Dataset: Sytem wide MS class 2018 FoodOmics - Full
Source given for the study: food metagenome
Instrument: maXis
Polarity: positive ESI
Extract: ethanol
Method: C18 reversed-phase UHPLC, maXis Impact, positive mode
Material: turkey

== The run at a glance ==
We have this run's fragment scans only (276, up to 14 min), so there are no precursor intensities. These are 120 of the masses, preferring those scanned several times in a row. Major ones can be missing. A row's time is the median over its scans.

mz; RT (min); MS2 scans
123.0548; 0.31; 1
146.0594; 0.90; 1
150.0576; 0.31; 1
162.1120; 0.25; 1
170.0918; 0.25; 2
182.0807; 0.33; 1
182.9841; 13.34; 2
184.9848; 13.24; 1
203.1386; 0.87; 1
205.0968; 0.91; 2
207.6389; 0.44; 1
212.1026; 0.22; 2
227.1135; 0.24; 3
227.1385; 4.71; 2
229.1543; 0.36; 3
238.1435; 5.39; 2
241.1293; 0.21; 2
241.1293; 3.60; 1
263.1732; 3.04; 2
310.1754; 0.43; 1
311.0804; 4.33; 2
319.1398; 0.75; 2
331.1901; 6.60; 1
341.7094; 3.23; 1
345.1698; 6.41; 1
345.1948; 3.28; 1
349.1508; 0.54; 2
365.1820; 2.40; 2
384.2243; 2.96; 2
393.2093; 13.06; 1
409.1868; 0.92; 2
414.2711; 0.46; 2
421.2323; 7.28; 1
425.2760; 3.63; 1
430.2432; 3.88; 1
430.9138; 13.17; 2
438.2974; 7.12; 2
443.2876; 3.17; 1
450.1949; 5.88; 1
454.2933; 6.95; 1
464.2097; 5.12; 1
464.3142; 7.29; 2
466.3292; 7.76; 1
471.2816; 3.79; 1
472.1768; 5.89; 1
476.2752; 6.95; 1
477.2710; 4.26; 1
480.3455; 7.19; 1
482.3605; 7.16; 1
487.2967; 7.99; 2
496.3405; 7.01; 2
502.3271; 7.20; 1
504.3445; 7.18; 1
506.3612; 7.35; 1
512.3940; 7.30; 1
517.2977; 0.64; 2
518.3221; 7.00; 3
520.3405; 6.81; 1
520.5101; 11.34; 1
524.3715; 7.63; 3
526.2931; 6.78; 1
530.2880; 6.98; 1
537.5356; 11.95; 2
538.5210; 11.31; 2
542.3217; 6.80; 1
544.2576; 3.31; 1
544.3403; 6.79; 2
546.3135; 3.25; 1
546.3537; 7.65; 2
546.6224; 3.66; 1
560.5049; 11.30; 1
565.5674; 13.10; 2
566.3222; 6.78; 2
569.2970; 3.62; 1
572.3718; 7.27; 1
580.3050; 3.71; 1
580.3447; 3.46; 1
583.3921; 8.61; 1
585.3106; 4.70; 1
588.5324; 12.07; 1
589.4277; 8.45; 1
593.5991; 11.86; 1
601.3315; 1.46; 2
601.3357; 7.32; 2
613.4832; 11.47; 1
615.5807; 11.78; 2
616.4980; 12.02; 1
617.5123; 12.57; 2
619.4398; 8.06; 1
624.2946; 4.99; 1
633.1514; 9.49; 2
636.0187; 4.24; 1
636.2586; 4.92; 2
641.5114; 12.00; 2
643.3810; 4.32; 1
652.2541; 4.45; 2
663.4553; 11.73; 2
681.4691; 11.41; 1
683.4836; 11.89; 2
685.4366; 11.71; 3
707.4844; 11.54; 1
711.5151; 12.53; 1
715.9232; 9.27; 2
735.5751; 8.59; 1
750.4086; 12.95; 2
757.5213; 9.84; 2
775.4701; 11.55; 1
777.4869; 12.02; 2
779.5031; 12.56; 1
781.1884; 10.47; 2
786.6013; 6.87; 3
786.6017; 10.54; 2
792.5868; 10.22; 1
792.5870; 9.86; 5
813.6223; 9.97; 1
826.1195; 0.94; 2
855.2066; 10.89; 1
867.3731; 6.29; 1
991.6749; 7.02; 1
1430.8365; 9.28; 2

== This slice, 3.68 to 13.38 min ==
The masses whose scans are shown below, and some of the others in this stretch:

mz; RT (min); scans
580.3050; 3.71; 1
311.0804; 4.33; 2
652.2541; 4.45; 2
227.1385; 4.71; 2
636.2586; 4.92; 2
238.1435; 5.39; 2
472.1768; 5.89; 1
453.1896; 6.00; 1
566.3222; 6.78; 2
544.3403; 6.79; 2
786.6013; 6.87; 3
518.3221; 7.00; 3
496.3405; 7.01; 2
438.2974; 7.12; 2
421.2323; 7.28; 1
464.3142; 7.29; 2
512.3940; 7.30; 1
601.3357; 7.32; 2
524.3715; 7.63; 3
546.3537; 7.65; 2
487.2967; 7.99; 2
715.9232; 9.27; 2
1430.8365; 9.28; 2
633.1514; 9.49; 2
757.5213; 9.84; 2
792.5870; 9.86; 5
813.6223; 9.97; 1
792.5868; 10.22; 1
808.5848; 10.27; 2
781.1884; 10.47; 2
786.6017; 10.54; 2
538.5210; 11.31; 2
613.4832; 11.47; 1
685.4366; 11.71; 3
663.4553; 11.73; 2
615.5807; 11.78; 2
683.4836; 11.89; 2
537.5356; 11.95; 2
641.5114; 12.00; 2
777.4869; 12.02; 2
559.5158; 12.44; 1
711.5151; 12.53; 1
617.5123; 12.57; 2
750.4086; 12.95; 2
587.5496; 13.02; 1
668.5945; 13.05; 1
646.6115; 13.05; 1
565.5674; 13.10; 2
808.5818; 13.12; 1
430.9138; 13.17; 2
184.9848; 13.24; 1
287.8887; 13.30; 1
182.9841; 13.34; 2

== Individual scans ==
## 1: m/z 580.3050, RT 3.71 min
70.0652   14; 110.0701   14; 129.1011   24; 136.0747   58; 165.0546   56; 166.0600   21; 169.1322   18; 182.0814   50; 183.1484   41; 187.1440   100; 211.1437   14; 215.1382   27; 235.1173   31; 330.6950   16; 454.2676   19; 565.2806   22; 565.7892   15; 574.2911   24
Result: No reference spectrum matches. Tentative formulas, best first: C29H46N3O7S+ 0.13. By mass alone: 70.0652 C4H8N+.

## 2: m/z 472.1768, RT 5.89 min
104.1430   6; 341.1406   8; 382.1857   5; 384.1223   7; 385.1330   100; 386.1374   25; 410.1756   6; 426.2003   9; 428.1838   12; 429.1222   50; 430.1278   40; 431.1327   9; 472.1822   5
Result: Ion formula probably C23H31NNaO6S+. Another ion of the same compound would help confirm this.
Peak formulas, by exact mass: 430.1278 C20H25NNaO6S+ (C3H6 lost) | 429.1222 C20H24NNaO6S+• | 428.1838 C22H31NNaO4S+ (CO2 lost) | 410.1756 C22H29NNaO3S+ (CH2O3 lost) | 385.1330 C21H23NO4S+• | 384.1223 C19H23NNaO4S+ (C4H8O2 lost) | 341.1406 C17H25O5S+

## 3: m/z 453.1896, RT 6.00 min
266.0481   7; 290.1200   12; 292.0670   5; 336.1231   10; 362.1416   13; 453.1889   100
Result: Ion formula probably C24H30NaO7+. Another ion of the same compound would help confirm this.

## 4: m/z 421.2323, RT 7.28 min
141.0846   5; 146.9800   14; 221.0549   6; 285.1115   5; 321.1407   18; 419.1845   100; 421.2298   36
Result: Ion formula probably C18H39NaO7P+. This spectrum alone may not be enough to confirm it. Some main peaks are unassigned, so the spectrum may be mixed.

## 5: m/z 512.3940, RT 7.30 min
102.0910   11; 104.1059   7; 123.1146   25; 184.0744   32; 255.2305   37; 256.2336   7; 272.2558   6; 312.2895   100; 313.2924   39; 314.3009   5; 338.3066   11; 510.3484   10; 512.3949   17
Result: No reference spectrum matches. No formula scored well. By mass alone: 104.1059 C5H14NO+, 102.0910 C5H12NO+.

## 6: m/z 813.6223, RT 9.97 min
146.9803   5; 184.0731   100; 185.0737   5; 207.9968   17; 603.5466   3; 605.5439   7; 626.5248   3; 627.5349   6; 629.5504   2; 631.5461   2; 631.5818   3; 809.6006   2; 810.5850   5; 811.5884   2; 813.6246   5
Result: Probably PC 38:3, C46H86NO8P, as [M+H]+. The selected precursor is its M+1 isotope peak.

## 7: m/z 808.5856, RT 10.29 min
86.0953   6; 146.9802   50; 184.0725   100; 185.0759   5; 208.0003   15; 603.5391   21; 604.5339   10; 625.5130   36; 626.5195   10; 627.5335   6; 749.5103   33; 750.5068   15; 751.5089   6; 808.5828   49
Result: Ion formula probably C44H84NNaO8P+. Another ion of the same compound would help confirm this.
Peak formulas, by exact mass: 808.5828 C44H84NNaO8P+ precursor | 749.5103 C41H75NaO8P+ (C3H9N lost) | 86.0953 C5H12N+

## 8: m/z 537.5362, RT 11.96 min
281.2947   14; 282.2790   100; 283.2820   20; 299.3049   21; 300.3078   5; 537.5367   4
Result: Tentatively N-[2-(hexadecanoylamino)ethyl]hexadecanamide, CCCCCCCCCCCCCCCC(=O)NCCNC(=O)CCCCCCCCCCCCCCC or a related isomer (C34H68N2O2, [M+H]+). Class: Fatty Acyls.
Peak formulas, by exact mass: 537.5367 C34H69N2O2+ precursor | 299.3049 C18H39N2O+ | 282.2790 C18H36NO+ | 281.2947 C18H37N2+

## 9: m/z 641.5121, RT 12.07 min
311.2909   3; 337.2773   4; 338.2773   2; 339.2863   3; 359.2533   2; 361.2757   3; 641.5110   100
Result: Ion formula probably C39H70NaO5+. A better scan would help confirm this.

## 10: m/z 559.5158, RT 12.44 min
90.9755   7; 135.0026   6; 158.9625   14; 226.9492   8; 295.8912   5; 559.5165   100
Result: Likely inorganic or metal-containing ion.

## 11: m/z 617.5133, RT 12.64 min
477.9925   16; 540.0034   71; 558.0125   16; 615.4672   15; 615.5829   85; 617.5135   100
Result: Likely inorganic or metal-containing ion. A better scan would help confirm this.

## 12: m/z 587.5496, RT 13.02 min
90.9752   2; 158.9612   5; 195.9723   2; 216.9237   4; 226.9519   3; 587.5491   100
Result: Composition C36H72N2NaO2+; not identified further. Another ion of the same compound would help confirm this.

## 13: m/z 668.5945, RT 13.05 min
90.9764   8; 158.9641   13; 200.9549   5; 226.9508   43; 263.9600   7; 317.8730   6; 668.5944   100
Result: Likely inorganic or metal-containing ion.

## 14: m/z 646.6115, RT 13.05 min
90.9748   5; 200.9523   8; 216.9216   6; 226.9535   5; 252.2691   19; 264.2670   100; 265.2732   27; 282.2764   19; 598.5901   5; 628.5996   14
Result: Level 3: Cer 18:1;O2/24:2 | C42H79NO3 | [M+H]+.
Peak formulas, by exact mass: 628.5996 C42H78NO2+ (H2O lost) | 598.5901 C41H76NO+ (CH4O2 lost) | 264.2670 C18H34N+

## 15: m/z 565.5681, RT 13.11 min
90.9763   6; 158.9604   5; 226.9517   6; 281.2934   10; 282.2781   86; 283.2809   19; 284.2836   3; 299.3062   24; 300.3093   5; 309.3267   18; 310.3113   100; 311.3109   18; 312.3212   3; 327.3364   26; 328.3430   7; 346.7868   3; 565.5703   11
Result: Ion formula probably C36H73N2O2+. This spectrum alone may not be enough to confirm it.
Peak formulas, by exact mass: 565.5703 C36H73N2O2+ precursor | 327.3364 C20H43N2O+ | 309.3267 C20H41N2+ | 299.3062 C18H39N2O+ | 282.2781 C18H36NO+ | 281.2934 C18H37N2+
Possible structures for C36H72N2O2 [M+H]+ (probability): N-[2-(hexadecanoylamino)ethyl]octadecanamide, CCCCCCCCCCCCCCCCCC(=O)NCCNC(=O)CCCCCCCCCCCCCCC 0.11 | CCCCCCCCCCCCCCCC(=O)NCCN(CC)C(=O)CCCCCCCCCCCCCCC (in silico) 0.05 | something else 0.84

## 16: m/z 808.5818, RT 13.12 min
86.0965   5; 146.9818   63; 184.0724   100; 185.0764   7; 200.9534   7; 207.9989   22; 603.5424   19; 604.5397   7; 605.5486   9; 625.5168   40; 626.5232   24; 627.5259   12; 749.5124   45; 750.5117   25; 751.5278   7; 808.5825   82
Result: Ion formula probably C44H84NNaO8P+. Class: Glycerophospholipids.
Peak formulas, by exact mass: 808.5825 C44H84NNaO8P+ precursor | 750.5117 C41H76NaO8P+• | 146.9818 C2H5NaO4P+ | 86.0965 C5H12N+

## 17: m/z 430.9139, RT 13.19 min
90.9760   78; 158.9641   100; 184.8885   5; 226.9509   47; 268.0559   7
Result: Likely salt cluster ion.

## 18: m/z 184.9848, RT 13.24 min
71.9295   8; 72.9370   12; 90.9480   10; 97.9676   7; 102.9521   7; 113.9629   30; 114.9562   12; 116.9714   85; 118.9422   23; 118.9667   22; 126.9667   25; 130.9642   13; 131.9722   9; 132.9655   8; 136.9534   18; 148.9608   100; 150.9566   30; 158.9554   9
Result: Likely inorganic or metal-containing ion.

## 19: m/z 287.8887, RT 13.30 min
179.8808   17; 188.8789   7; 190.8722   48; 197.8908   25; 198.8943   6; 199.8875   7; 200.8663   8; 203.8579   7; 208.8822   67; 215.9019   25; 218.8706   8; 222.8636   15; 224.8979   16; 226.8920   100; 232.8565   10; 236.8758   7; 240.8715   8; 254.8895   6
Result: Likely inorganic or metal-containing ion.

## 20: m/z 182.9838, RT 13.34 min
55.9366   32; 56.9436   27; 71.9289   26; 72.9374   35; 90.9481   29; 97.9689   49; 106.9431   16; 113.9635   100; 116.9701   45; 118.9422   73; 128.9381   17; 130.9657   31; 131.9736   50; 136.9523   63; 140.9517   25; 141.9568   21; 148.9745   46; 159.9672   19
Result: Likely inorganic or metal-containing ion.

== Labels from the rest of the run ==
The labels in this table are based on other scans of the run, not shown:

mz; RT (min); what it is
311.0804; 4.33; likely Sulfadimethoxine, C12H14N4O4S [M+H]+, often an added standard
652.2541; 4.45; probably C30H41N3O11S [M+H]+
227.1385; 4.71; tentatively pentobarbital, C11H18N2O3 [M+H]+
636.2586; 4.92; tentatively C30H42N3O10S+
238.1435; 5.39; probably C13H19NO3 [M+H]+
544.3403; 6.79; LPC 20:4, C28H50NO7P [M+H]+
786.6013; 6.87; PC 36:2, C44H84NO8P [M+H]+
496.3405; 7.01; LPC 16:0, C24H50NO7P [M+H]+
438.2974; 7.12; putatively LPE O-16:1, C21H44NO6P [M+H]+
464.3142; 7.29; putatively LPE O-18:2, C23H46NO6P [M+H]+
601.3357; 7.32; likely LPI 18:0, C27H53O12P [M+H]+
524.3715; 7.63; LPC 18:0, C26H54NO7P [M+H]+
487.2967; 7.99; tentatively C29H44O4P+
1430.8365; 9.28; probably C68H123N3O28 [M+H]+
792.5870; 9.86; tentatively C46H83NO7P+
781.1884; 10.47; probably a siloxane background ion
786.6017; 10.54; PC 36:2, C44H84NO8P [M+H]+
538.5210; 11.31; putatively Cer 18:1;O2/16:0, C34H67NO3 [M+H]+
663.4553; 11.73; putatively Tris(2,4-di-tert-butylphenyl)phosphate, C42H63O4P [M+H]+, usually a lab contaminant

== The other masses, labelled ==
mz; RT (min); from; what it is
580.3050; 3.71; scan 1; unassigned
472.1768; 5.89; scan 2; tentatively C23H31NNaO6S+
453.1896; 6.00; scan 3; tentatively C24H30NaO7+
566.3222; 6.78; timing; probably [M+Na]+ of the molecule that gives 544.3403 (LPC 20:4)
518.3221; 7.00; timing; probably [M+Na]+ of the molecule that gives 496.3405 (LPC 16:0)
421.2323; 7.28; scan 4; tentatively C18H39NaO7P+ (the spectrum may be mixed)
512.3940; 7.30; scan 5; unassigned
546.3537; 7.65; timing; probably [M+Na]+ of the molecule that gives 524.3715 (LPC 18:0)
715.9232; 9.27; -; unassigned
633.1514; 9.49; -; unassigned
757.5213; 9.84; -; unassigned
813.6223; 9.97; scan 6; perhaps an isotope peak of C46H87NO8P+
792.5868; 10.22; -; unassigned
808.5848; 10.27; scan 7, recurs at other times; tentatively C44H84NNaO8P+ (perhaps background, or a peak's tail)
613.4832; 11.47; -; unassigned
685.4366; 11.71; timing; probably [M+Na]+ of the molecule that gives 663.4553 (putatively Tris(2,4-di-tert-butylphenyl)phosphate), usually a lab contaminant
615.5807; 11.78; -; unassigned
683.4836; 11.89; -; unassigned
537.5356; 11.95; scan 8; tentatively N-[2-(hexadecanoylamino)ethyl]hexadecanamide or an isomer, C34H68N2O2 [M+H]+, usually a lab contaminant
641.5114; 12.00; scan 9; tentatively C39H70NaO5+
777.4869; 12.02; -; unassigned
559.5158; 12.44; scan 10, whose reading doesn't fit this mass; unassigned
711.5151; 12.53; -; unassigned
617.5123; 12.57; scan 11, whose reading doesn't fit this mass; unassigned
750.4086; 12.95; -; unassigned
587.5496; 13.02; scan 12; probably C36H72N2NaO2+
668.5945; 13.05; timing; probably [M+Na]+ of the molecule that gives 646.6115 (Cer 18:1;O2/24:2)
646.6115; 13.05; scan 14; Cer 18:1;O2/24:2, C42H79NO3 [M+H]+
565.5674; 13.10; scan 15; tentatively C36H73N2O2+
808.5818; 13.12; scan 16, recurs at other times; tentatively C44H84NNaO8P+ (perhaps background, or a peak's tail)
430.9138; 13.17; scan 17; probably a salt cluster ion
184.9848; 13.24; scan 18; probably an inorganic or metal-containing ion
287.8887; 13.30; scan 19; probably an inorganic or metal-containing ion
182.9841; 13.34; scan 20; probably an inorganic or metal-containing ion

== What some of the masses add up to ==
- At 6.79 min, 2 masses probably come from one molecule, LPC 20:4 (C28H50NO7P): 544.3403 [M+H]+ and 566.3222 [M+Na]+.
- At 7.01 min, 2 masses probably come from one molecule, LPC 16:0 (C24H50NO7P): 496.3405 [M+H]+ and 518.3221 [M+Na]+.
- At 7.63 min, 2 masses probably come from one molecule, LPC 18:0 (C26H54NO7P): 524.3715 [M+H]+ and 546.3537 [M+Na]+.
- At 11.73 min, 2 masses probably come from one molecule, putatively Tris(2,4-di-tert-butylphenyl)phosphate (C42H63O4P), usually a lab contaminant: 663.4553 [M+H]+ and 685.4366 [M+Na]+.
- At 13.05 min, 2 masses probably come from one molecule, Cer 18:1;O2/24:2 (C42H79NO3): 646.6115 [M+H]+ and 668.5945 [M+Na]+.